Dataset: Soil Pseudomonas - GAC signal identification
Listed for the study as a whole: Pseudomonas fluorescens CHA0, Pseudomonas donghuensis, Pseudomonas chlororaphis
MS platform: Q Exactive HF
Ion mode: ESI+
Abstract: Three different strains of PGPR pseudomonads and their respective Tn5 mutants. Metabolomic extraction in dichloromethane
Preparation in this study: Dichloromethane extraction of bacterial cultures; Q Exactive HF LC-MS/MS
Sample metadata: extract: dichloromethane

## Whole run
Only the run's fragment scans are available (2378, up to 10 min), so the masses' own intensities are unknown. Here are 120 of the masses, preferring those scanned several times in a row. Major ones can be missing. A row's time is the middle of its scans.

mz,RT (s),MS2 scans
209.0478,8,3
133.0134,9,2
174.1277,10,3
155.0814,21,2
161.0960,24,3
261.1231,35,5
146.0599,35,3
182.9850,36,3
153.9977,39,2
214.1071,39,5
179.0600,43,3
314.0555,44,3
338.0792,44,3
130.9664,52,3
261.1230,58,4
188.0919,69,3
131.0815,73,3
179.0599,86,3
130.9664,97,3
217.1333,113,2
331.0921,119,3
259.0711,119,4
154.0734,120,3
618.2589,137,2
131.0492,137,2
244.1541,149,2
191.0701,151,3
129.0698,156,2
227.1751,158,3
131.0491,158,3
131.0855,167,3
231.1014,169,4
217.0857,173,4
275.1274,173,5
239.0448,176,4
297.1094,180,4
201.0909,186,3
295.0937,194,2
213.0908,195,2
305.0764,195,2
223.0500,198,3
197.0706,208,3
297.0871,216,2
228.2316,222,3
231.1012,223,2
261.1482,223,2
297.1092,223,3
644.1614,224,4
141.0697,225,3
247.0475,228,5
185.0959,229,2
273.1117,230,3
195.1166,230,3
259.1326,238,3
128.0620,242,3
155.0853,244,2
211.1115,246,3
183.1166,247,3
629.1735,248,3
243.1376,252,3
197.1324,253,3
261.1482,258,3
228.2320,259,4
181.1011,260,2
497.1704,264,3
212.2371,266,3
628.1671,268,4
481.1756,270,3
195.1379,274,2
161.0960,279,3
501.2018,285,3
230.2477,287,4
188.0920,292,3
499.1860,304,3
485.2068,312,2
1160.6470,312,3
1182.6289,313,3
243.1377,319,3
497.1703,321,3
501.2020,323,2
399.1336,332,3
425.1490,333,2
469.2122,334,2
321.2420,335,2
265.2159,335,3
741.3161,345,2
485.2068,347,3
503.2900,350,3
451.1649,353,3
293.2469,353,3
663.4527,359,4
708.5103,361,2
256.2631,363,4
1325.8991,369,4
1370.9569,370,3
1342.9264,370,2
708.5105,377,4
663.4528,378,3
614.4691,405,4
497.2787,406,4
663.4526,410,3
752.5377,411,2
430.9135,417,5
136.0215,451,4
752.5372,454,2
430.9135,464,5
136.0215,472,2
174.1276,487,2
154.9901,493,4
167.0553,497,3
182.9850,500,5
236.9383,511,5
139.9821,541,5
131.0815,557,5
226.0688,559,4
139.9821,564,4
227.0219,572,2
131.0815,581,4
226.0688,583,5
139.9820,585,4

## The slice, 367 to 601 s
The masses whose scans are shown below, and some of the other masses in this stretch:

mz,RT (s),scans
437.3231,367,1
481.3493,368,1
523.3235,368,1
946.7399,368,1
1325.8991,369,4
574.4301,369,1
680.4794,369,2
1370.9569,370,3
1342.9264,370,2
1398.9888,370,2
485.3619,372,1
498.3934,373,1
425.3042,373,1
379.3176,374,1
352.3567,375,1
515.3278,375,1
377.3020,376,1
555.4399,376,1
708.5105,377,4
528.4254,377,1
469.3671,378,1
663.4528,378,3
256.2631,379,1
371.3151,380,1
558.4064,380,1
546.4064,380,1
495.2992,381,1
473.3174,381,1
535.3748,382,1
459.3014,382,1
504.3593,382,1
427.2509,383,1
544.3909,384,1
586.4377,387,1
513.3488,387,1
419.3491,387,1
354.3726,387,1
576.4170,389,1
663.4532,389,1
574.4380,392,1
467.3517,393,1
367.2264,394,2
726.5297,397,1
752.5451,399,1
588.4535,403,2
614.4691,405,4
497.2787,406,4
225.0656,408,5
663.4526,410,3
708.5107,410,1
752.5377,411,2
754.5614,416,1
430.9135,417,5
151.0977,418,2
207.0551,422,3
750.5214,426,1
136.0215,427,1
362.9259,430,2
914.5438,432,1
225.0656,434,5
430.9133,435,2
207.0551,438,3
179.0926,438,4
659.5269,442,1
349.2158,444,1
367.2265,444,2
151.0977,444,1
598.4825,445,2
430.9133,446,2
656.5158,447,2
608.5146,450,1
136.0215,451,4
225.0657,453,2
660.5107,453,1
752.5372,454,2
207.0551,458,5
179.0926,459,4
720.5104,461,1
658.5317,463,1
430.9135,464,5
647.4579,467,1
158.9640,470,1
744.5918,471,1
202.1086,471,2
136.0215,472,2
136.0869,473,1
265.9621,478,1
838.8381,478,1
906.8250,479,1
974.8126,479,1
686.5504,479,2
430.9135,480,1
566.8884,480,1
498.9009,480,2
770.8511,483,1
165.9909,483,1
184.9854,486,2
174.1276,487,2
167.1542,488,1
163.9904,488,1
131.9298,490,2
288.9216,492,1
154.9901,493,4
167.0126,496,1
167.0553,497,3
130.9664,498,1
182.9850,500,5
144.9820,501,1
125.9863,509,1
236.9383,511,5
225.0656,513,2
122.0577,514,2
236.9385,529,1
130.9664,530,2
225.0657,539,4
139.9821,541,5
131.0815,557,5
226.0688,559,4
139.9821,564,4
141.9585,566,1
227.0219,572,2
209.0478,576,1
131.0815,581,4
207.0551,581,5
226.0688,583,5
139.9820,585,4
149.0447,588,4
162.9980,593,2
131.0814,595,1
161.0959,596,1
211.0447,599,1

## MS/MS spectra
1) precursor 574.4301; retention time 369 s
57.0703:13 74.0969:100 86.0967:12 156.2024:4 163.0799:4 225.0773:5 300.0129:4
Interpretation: By mass alone: 86.0967 C5H12N+, 74.0969 C4H12N+, 57.0703 C4H9+. No confident formula. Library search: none.

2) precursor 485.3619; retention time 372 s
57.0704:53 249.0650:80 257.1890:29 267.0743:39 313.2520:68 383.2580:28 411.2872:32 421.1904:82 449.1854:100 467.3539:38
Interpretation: By mass alone: 57.0704 C4H9+. No confident formula. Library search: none.

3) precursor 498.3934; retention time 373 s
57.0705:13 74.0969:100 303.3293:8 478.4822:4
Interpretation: Best ion formula, uncertain: C32H52NO3+. (p = 0.82).
Peak formulas, by exact mass: 57.0705 C4H9+; 74.0969 C4H12N+

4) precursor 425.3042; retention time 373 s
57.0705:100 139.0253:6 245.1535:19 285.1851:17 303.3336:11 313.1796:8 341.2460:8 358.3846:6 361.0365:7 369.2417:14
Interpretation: Ion formula C28H41O3+; adduct and structure open. (p = 0.93).
Peak formulas, by exact mass: 57.0705 C4H9+; 245.1535 C16H21O2+ (loss of C12H20O); 285.1851 C19H25O2+ (loss of C9H16O); 313.1796 C20H25O3+ (loss of C8H16)

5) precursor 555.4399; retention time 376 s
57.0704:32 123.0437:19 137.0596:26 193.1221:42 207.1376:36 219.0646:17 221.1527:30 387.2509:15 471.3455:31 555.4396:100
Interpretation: Best ion formula, uncertain: C36H59O4+. (p = 0.59).
Peak formulas, by exact mass: 57.0704 C4H9+; 123.0437 C7H7O2+; 137.0596 C8H9O2+; 193.1221 C12H17O2+; 207.1376 C13H19O2+; 219.0646 C12H11O4+; 555.4396 C36H59O4+ (precursor)

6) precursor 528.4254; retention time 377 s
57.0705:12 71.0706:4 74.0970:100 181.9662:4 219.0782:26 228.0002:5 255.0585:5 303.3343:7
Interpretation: By mass alone: 74.0970 C4H12N+. Formula candidates: C30H58NO6+ 0.38. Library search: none.

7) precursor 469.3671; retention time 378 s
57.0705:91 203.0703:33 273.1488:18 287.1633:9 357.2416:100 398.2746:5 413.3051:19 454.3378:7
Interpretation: Best ion formula, uncertain: C31H49O3+. (p = 0.61).
Peak formulas, by exact mass: 57.0705 C4H9+; 203.0703 C12H11O3+; 273.1488 C17H21O3+ (loss of C14H28); 413.3051 C27H41O3+ (loss of C4H8)

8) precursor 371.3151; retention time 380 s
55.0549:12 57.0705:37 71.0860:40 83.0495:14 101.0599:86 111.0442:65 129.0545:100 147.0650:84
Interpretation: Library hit: Di(2-ethylhexyl) adipate; C22H42O4; [M+H]+; CCCCC(CC)COC(=O)CCCCC(=O)OCC(CC)CCCC. Belongs to Fatty Acyls.
Peak formulas, by exact mass: 55.0549 C4H7+; 57.0705 C4H9+ from *CCCC; 71.0860 C5H11+; 83.0495 C5H7O+; 101.0599 C5H9O2+; 111.0442 C6H7O2+; 129.0545 C6H9O3+; 147.0650 C6H11O4+

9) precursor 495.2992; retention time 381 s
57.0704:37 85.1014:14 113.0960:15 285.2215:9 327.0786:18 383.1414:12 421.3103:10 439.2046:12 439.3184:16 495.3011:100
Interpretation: Ion formula C29H45NaO3P+; adduct and structure open. Another ion of the same compound would help confirm this.

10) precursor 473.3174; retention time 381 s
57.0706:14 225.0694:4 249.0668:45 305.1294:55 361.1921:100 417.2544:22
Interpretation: C29H46O3P+; most likely C29H45O3P as [M+H]+. No structure assigned. (p = 0.91). Class: Benzene and substituted derivatives.
Peak formulas, by exact mass: 57.0706 C4H9+; 249.0668 C13H14O3P+; 361.1921 C21H30O3P+ (loss of C8H16)
Ranked candidates for C29H45O3P [M+H]+: CC(C)(C)c1ccc(OP(C)(=O)Oc2ccc(C(C)(C)C)cc2C(C)(C)C)c(C(C)(C)C)c1 0.25; bis(2,4-ditert-butylphenyl) methyl phosphite, COP(Oc1ccc(C(C)(C)C)cc1C(C)(C)C)Oc1ccc(C(C)(C)C)cc1C(C)(C)C 0.14; Cc1cc(C(C)(C)C)c(OP(O)Oc2ccc(C(C)(C)C)cc2C(C)(C)C)c(C(C)(C)C)c1 0.11; other 0.50

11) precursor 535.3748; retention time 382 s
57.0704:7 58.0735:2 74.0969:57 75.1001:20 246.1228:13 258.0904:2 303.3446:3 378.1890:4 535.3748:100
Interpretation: Ion formula C33H52NaO4+; adduct and structure open. Another ion of the same compound would help confirm this.

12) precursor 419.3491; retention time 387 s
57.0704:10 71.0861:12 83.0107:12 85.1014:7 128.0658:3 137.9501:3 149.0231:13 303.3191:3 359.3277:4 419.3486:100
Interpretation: Best ion formula, uncertain: C25H48NaO3+. (p = 0.66).
Peak formulas, by exact mass: 57.0704 C4H9+; 71.0861 C5H11+; 83.0107 C2H4NaO2+; 85.1014 C6H13+; 419.3486 C25H48NaO3+ (precursor)

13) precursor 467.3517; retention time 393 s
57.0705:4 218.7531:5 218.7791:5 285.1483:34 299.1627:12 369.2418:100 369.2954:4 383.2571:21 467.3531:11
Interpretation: Formula candidates: C31H47O3+ 0.46. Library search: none.

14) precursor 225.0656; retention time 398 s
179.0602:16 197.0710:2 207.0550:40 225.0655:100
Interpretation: [M+H]+ of C13H8N2O2, probably phenazine-1-carboxylic acid, O=C(O)c1cccc2nc3ccccc3nc12. (p = 0.90). Class: Diazanaphthalenes.
Peak formulas, by exact mass: 179.0602 C12H7N2+ (loss of CH2O2); 197.0710 C12H9N2O+ (loss of CO); 207.0550 C13H7N2O+ (loss of H2O); 225.0655 C13H9N2O2+ (precursor)
Ranked candidates for C13H8N2O2 [M+H]+: phenazine-1-carboxylic acid, O=C(O)c1cccc2nc3ccccc3nc12 0.90; other 0.10

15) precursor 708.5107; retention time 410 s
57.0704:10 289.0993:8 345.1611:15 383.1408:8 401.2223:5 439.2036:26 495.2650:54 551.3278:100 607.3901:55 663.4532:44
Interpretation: Precursor loses C2H7N to 663.4532. Formula candidates: C44H71NO4P+ 0.25. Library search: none.

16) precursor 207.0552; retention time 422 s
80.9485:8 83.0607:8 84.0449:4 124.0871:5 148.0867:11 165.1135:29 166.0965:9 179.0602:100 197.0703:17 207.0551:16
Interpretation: [M+H-H2O]+ of C13H8N2O2, probably phenazine-1-carboxylic acid, O=C(O)c1cccc2nc3ccccc3nc12. (p = 0.87). Class: Diazanaphthalenes.
Peak formulas, by exact mass: 179.0602 C12H7N2+ (loss of CO); 207.0551 C13H7N2O+ (precursor)
Ranked candidates for C13H8N2O2 [M+H-H2O]+: phenazine-1-carboxylic acid, O=C(O)c1cccc2nc3ccccc3nc12 0.87; phenazin-1-yl formate, O=COc1cccc2nc3ccccc3nc12 0.07; other 0.06

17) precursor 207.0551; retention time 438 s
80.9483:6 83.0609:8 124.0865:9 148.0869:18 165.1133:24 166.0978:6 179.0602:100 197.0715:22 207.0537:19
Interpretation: [M+H-H2O]+ of C13H8N2O2, probably phenazine-1-carboxylic acid, O=C(O)c1cccc2nc3ccccc3nc12. (p = 0.87). Class: Diazanaphthalenes.
Peak formulas, by exact mass: 179.0602 C12H7N2+ (loss of CO); 207.0537 C13H7N2O+ (precursor)
Ranked candidates for C13H8N2O2 [M+H-H2O]+: phenazine-1-carboxylic acid, O=C(O)c1cccc2nc3ccccc3nc12 0.87; phenazin-1-yl formate, O=COc1cccc2nc3ccccc3nc12 0.07; other 0.06

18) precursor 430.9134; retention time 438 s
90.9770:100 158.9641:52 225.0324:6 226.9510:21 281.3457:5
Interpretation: Likely salt cluster ion. (p = 0.84)

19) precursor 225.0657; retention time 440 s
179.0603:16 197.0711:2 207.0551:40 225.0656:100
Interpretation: [M+H]+ of C13H8N2O2, probably phenazine-1-carboxylic acid, O=C(O)c1cccc2nc3ccccc3nc12. (p = 0.90). Class: Diazanaphthalenes.
Peak formulas, by exact mass: 179.0603 C12H7N2+ (loss of CH2O2); 197.0711 C12H9N2O+ (loss of CO); 207.0551 C13H7N2O+ (loss of H2O); 225.0656 C13H9N2O2+ (precursor)
Ranked candidates for C13H8N2O2 [M+H]+: phenazine-1-carboxylic acid, O=C(O)c1cccc2nc3ccccc3nc12 0.90; other 0.10

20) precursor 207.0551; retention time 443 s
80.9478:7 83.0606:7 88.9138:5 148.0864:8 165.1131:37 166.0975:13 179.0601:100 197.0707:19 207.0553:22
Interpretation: [M+H-H2O]+ of C13H8N2O2, probably phenazine-1-carboxylic acid, O=C(O)c1cccc2nc3ccccc3nc12. (p = 0.87). Class: Diazanaphthalenes.
Peak formulas, by exact mass: 179.0601 C12H7N2+ (loss of CO); 207.0553 C13H7N2O+ (precursor)
Ranked candidates for C13H8N2O2 [M+H-H2O]+: phenazine-1-carboxylic acid, O=C(O)c1cccc2nc3ccccc3nc12 0.87; phenazin-1-yl formate, O=COc1cccc2nc3ccccc3nc12 0.07; other 0.06

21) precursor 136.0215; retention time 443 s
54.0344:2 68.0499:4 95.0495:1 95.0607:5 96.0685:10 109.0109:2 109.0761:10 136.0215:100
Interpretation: Best ion formula, uncertain: C7H6NS+.

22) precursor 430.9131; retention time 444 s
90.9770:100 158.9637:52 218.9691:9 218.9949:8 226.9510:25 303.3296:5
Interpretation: Likely salt cluster ion. (p = 0.84)

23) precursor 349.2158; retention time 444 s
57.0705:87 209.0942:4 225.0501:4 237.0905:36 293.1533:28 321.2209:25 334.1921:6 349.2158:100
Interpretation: C24H29O2+; most likely C24H28O2 as [M+H]+. No structure assigned. (p = 0.71).
Peak formulas, by exact mass: 57.0705 C4H9+; 237.0905 C16H13O2+ (loss of C8H16); 293.1533 C20H21O2+ (loss of C4H8); 321.2209 C23H29O+ (loss of CO); 349.2158 C24H29O2+ (precursor)

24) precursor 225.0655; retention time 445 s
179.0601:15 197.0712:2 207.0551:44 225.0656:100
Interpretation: [M+H]+ of C13H8N2O2, probably phenazine-1-carboxylic acid, O=C(O)c1cccc2nc3ccccc3nc12. (p = 0.90). Class: Diazanaphthalenes.
Peak formulas, by exact mass: 179.0601 C12H7N2+ (loss of CH2O2); 197.0712 C12H9N2O+ (loss of CO); 207.0551 C13H7N2O+ (loss of H2O); 225.0656 C13H9N2O2+ (precursor)
Ranked candidates for C13H8N2O2 [M+H]+: phenazine-1-carboxylic acid, O=C(O)c1cccc2nc3ccccc3nc12 0.90; other 0.10

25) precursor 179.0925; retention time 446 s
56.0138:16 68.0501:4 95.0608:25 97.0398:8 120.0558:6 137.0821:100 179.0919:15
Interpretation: C8H11N4O+; most likely C8H10N4O as [M+H]+. No structure assigned. (p = 0.90).
Peak formulas, by exact mass: 56.0138 C2H2NO+ (loss of C6H9N3); 68.0501 C4H6N+ (loss of C4H5N3O); 95.0608 C5H7N2+ (loss of C3H4N2O); 97.0398 C4H5N2O+ (loss of C4H6N2); 120.0558 C6H6N3+ (loss of C2H5NO); 137.0821 C6H9N4+ (loss of C2H2O); 179.0919 C8H11N4O+ (precursor)

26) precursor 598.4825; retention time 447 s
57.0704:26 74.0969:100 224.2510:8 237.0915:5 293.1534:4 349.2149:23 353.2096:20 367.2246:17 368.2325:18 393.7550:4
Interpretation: By mass alone: 74.0969 C4H12N+. Formula candidates: C38H64NO4+ 0.11. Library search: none.

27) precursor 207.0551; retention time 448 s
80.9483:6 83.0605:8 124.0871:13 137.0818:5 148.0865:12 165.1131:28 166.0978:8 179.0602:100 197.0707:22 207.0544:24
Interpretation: [M+H-H2O]+ of C13H8N2O2, probably phenazine-1-carboxylic acid, O=C(O)c1cccc2nc3ccccc3nc12. (p = 0.87). Class: Diazanaphthalenes.
Peak formulas, by exact mass: 179.0602 C12H7N2+ (loss of CO); 207.0544 C13H7N2O+ (precursor)
Ranked candidates for C13H8N2O2 [M+H-H2O]+: phenazine-1-carboxylic acid, O=C(O)c1cccc2nc3ccccc3nc12 0.87; phenazin-1-yl formate, O=COc1cccc2nc3ccccc3nc12 0.07; other 0.06

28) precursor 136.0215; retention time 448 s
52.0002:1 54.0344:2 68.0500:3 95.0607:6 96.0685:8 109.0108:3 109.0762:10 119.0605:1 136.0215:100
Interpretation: Best ion formula, uncertain: C7H6NS+.

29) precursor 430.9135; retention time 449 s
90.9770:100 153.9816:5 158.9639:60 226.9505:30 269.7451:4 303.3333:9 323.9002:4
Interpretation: Likely salt cluster ion. (p = 0.84)

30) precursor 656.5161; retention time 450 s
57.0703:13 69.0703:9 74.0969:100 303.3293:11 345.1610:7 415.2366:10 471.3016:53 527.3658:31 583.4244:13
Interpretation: By mass alone: 74.0969 C4H12N+, 69.0703 C5H9+, 57.0703 C4H9+. Formula candidates: C41H71NO3P+ 0.16. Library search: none.

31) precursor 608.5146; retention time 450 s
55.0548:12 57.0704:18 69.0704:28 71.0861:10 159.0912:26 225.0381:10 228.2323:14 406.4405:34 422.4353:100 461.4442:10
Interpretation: By mass alone: 71.0861 C5H11+, 69.0704 C5H9+. Formula candidates: C39H66N3O2+ 0.45. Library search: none.

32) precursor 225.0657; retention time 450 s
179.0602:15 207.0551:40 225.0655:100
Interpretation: [M+H]+ of C13H8N2O2, probably phenazine-1-carboxylic acid, O=C(O)c1cccc2nc3ccccc3nc12. (p = 0.90). Class: Diazanaphthalenes.
Peak formulas, by exact mass: 179.0602 C12H7N2+ (loss of CH2O2); 207.0551 C13H7N2O+ (loss of H2O); 225.0655 C13H9N2O2+ (precursor)
Ranked candidates for C13H8N2O2 [M+H]+: phenazine-1-carboxylic acid, O=C(O)c1cccc2nc3ccccc3nc12 0.90; other 0.10

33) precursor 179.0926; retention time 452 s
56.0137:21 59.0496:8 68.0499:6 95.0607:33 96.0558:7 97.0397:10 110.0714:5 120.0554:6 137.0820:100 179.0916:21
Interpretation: C8H11N4O+; most likely C8H10N4O as [M+H]+. No structure assigned. (p = 0.89).
Peak formulas, by exact mass: 56.0137 C2H2NO+ (loss of C6H9N3); 59.0496 C3H7O+ (loss of C5H4N4); 68.0499 C4H6N+ (loss of C4H5N3O); 95.0607 C5H7N2+ (loss of C3H4N2O); 96.0558 C4H6N3+ (loss of C4H5NO); 97.0397 C4H5N2O+ (loss of C4H6N2); 110.0714 C5H8N3+ (loss of C3H3NO); 120.0554 C6H6N3+ (loss of C2H5NO); 137.0820 C6H9N4+ (loss of C2H2O); 179.0916 C8H11N4O+ (precursor)

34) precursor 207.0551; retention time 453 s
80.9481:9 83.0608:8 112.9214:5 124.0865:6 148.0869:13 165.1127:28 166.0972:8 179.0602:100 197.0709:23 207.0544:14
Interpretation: [M+H-H2O]+ of C13H8N2O2, probably phenazine-1-carboxylic acid, O=C(O)c1cccc2nc3ccccc3nc12. (p = 0.87). Class: Diazanaphthalenes.
Peak formulas, by exact mass: 179.0602 C12H7N2+ (loss of CO); 207.0544 C13H7N2O+ (precursor)
Ranked candidates for C13H8N2O2 [M+H-H2O]+: phenazine-1-carboxylic acid, O=C(O)c1cccc2nc3ccccc3nc12 0.87; phenazin-1-yl formate, O=COc1cccc2nc3ccccc3nc12 0.07; other 0.06

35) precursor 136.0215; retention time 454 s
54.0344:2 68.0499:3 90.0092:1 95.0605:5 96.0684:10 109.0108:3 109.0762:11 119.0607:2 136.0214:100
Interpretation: Best ion formula, uncertain: C7H6NS+.

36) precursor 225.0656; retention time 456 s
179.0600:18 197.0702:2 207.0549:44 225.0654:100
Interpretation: [M+H]+ of C13H8N2O2, probably phenazine-1-carboxylic acid, O=C(O)c1cccc2nc3ccccc3nc12. (p = 0.90). Class: Diazanaphthalenes.
Peak formulas, by exact mass: 179.0600 C12H7N2+ (loss of CH2O2); 197.0702 C12H9N2O+ (loss of CO); 207.0549 C13H7N2O+ (loss of H2O); 225.0654 C13H9N2O2+ (precursor)
Ranked candidates for C13H8N2O2 [M+H]+: phenazine-1-carboxylic acid, O=C(O)c1cccc2nc3ccccc3nc12 0.90; other 0.10

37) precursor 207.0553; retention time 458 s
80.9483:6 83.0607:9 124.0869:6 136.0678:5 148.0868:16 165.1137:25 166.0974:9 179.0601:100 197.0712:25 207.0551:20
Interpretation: [M+H-H2O]+ of C13H8N2O2, probably phenazine-1-carboxylic acid, O=C(O)c1cccc2nc3ccccc3nc12. (p = 0.87). Class: Diazanaphthalenes.
Peak formulas, by exact mass: 179.0601 C12H7N2+ (loss of CO); 207.0551 C13H7N2O+ (precursor)
Ranked candidates for C13H8N2O2 [M+H-H2O]+: phenazine-1-carboxylic acid, O=C(O)c1cccc2nc3ccccc3nc12 0.87; phenazin-1-yl formate, O=COc1cccc2nc3ccccc3nc12 0.07; other 0.06

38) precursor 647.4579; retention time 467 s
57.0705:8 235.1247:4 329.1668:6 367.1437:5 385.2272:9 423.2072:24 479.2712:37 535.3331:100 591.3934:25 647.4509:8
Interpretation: [M+H]+ of C42H63O3P, probably Irgafos 168, CC(C)(C)c1ccc(OP(Oc2ccc(C(C)(C)C)cc2C(C)(C)C)Oc2ccc(C(C)(C)C)cc2C(C)(C)C)c(C(C)(C)C)c1. (p = 0.80). Class: Benzene and substituted derivatives.
Peak formulas, by exact mass: 57.0705 C4H9+ from *C(C)(C)C; 479.2712 C30H40O3P+ (loss of C12H24); 535.3331 C34H48O3P+ (loss of C8H16)
Ranked candidates for C42H63O3P [M+H]+: Irgafos 168, CC(C)(C)c1ccc(OP(Oc2ccc(C(C)(C)C)cc2C(C)(C)C)Oc2ccc(C(C)(C)C)cc2C(C)(C)C)c(C(C)(C)C)c1 0.80; other 0.20

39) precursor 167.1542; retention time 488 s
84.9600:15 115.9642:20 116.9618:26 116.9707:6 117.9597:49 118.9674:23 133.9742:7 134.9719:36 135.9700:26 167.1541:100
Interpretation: Likely inorganic or metal-containing ion. (p = 0.80)

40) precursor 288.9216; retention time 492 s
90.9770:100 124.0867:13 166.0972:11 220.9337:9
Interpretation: Likely inorganic or metal-containing ion. (p = 0.80)

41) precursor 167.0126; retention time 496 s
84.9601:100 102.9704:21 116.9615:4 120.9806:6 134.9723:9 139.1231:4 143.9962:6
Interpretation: Likely inorganic or metal-containing ion. (p = 0.80)

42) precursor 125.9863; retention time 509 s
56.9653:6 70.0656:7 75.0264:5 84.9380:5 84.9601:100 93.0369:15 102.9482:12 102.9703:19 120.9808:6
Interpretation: Likely inorganic or metal-containing ion. (p = 0.80)

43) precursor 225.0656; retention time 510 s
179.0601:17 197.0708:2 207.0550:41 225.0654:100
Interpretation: [M+H]+ of C13H8N2O2, probably phenazine-1-carboxylic acid, O=C(O)c1cccc2nc3ccccc3nc12. (p = 0.90). Class: Diazanaphthalenes.
Peak formulas, by exact mass: 179.0601 C12H7N2+ (loss of CH2O2); 197.0708 C12H9N2O+ (loss of CO); 207.0550 C13H7N2O+ (loss of H2O); 225.0654 C13H9N2O2+ (precursor)
Ranked candidates for C13H8N2O2 [M+H]+: phenazine-1-carboxylic acid, O=C(O)c1cccc2nc3ccccc3nc12 0.90; other 0.10

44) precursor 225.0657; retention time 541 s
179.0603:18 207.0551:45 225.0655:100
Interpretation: [M+H]+ of C13H8N2O2, probably phenazine-1-carboxylic acid, O=C(O)c1cccc2nc3ccccc3nc12. (p = 0.90). Class: Diazanaphthalenes.
Peak formulas, by exact mass: 179.0603 C12H7N2+ (loss of CH2O2); 207.0551 C13H7N2O+ (loss of H2O); 225.0655 C13H9N2O2+ (precursor)
Ranked candidates for C13H8N2O2 [M+H]+: phenazine-1-carboxylic acid, O=C(O)c1cccc2nc3ccccc3nc12 0.90; other 0.10

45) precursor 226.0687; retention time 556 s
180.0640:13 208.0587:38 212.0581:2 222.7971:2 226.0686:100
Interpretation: Ion formula C13H9N2O2+; adduct and structure open. The selected precursor is its M+1 isotope peak.

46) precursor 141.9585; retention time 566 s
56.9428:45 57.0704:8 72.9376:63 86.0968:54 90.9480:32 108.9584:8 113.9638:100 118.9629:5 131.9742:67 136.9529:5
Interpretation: Likely inorganic or metal-containing ion. (p = 0.80)

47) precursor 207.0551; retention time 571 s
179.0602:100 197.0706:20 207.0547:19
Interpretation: Ion formula C13H7N2O+; adduct and structure open. (p = 0.95).
Peak formulas, by exact mass: 179.0602 C12H7N2+ (loss of CO); 207.0547 C13H7N2O+ (precursor)

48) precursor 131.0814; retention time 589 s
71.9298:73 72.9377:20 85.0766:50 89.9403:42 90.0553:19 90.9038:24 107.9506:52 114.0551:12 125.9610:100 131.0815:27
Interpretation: C5H11N2O2+; most likely C5H10N2O2 as [M+H]+. No structure assigned. Much of the strong signal is not assigned to this ion.

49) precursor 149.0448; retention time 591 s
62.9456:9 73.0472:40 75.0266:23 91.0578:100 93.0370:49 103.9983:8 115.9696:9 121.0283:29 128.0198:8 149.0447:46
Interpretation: No confident formula. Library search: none.

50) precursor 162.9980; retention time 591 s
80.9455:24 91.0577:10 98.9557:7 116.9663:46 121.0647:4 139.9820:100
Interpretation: Likely inorganic or metal-containing ion. (p = 0.80)

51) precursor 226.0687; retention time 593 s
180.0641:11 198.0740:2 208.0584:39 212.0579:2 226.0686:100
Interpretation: Best ion formula, uncertain: C13H9N2O2+. The selected precursor is its M+1 isotope peak.

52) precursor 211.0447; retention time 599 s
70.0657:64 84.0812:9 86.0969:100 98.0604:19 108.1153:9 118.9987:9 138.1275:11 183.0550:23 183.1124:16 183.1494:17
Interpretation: No confident formula. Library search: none.

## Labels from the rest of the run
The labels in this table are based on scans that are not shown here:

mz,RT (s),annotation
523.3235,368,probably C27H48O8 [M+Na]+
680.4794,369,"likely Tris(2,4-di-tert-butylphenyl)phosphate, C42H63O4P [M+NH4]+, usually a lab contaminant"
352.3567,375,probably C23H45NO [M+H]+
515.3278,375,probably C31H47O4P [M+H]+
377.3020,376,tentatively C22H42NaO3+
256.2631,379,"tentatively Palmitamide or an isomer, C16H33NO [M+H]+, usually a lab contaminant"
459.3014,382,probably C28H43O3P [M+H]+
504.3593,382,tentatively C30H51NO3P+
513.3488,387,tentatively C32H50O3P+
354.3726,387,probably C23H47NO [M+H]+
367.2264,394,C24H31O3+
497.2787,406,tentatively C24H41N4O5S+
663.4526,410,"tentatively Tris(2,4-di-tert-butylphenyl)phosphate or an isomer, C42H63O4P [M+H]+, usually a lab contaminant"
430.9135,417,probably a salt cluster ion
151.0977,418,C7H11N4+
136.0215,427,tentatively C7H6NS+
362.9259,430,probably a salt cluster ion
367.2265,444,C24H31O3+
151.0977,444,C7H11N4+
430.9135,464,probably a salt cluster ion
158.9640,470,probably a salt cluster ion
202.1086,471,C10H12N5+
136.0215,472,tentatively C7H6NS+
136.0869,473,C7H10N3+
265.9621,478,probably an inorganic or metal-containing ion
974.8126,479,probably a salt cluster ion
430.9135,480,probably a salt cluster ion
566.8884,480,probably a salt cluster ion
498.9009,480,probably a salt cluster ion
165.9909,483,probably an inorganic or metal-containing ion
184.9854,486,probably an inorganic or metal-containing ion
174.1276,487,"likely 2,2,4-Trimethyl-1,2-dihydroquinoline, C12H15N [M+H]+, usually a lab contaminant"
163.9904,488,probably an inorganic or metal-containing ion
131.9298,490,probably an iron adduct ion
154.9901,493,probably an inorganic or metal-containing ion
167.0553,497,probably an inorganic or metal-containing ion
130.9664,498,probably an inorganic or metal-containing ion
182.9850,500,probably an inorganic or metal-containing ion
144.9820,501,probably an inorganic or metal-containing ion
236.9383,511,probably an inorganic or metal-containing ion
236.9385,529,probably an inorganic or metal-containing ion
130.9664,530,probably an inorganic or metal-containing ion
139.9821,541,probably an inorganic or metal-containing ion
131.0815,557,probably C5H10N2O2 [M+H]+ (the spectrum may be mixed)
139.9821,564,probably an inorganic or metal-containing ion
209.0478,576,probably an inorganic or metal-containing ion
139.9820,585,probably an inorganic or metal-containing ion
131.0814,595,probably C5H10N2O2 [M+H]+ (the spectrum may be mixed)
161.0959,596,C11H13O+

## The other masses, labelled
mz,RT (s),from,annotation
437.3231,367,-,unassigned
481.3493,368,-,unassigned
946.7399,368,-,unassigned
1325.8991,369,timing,"probably [2M+H]+ of the molecule that gives 680.4794 (likely Tris(2,4-di-tert-butylphenyl)phosphate), usually a lab contaminant"
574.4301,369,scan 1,unassigned
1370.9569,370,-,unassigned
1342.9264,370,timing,"probably [2M+NH4]+ of the molecule that gives 680.4794 (likely Tris(2,4-di-tert-butylphenyl)phosphate), usually a lab contaminant"
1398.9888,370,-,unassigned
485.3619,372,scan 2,unassigned
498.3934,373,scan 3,tentatively C32H52NO3+
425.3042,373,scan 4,C28H41O3+
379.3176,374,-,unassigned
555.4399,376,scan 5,tentatively C36H59O4+
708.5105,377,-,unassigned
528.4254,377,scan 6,unassigned
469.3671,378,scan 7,tentatively C31H49O3+
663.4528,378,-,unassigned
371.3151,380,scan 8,"putatively Di(2-ethylhexyl) adipate, C22H42O4 [M+H]+, usually a lab contaminant"
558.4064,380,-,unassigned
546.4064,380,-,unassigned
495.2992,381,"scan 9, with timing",probably [M+Na]+ of the molecule that gives 473.3174 (C29H45O3P)
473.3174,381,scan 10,probably C29H45O3P [M+H]+
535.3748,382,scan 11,probably C33H52NaO4+
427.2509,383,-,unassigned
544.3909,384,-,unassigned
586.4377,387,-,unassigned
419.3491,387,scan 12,tentatively C25H48NaO3+
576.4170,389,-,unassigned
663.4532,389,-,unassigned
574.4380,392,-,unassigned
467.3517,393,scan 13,unassigned
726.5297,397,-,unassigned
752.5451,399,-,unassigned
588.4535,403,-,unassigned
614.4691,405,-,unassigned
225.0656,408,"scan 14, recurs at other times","likely phenazine-1-carboxylic acid, C13H8N2O2 [M+H]+ (perhaps background, or a peak's tail)"
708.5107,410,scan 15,unassigned
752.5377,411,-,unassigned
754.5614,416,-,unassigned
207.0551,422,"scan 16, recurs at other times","likely phenazine-1-carboxylic acid, C13H8N2O2 [M+H-H2O]+ (perhaps background, or a peak's tail)"
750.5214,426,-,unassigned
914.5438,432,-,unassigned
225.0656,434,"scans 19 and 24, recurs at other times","likely phenazine-1-carboxylic acid, C13H8N2O2 [M+H]+ (perhaps background, or a peak's tail)"
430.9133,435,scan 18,probably a salt cluster ion
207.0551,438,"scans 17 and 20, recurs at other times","likely phenazine-1-carboxylic acid, C13H8N2O2 [M+H-H2O]+ (perhaps background, or a peak's tail)"
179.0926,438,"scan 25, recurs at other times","probably C8H10N4O [M+H]+ (perhaps background, or a peak's tail)"
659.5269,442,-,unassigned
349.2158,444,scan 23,probably C24H28O2 [M+H]+
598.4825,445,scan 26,unassigned
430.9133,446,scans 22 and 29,probably a salt cluster ion
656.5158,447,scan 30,unassigned
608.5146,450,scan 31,unassigned
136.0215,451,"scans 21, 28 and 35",tentatively C7H6NS+
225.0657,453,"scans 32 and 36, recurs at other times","likely phenazine-1-carboxylic acid, C13H8N2O2 [M+H]+ (perhaps background, or a peak's tail)"
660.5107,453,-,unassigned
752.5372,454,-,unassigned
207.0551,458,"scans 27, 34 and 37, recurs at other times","likely phenazine-1-carboxylic acid, C13H8N2O2 [M+H-H2O]+ (perhaps background, or a peak's tail)"
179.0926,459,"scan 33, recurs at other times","probably C8H10N4O [M+H]+ (perhaps background, or a peak's tail)"
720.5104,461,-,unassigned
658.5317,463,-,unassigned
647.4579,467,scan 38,"likely Irgafos 168, C42H63O3P [M+H]+, usually a lab contaminant"
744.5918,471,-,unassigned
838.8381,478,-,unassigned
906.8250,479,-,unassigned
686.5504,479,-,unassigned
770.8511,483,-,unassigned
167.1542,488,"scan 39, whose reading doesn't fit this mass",unassigned
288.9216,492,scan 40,probably an inorganic or metal-containing ion
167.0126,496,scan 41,probably an inorganic or metal-containing ion
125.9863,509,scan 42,probably an inorganic or metal-containing ion
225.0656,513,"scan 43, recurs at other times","likely phenazine-1-carboxylic acid, C13H8N2O2 [M+H]+ (perhaps background, or a peak's tail)"
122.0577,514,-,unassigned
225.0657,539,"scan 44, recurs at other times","likely phenazine-1-carboxylic acid, C13H8N2O2 [M+H]+ (perhaps background, or a peak's tail)"
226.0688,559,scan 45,perhaps an isotope peak of C13H9N2O2+
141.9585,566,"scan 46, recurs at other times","probably an inorganic or metal-containing ion (perhaps background, or a peak's tail)"
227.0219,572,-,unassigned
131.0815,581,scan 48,probably C5H10N2O2 [M+H]+ (the spectrum may be mixed)
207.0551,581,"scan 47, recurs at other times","C13H7N2O+ (perhaps background, or a peak's tail)"
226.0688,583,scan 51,perhaps an isotope peak of C13H9N2O2+
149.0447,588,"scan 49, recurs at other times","unassigned (perhaps background, or a peak's tail)"
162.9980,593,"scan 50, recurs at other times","probably an inorganic or metal-containing ion (perhaps background, or a peak's tail)"
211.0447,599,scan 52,unassigned

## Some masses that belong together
- At 369 s, 3 masses probably come from one molecule, likely Tris(2,4-di-tert-butylphenyl)phosphate (C42H63O4P), usually a lab contaminant: 680.4794 [M+NH4]+, 1325.8991 [2M+H]+ and 1342.9264 [2M+NH4]+.
- At 381 s, 2 masses probably come from one molecule, C29H45O3P: 473.3174 [M+H]+ and 495.2992 [M+Na]+.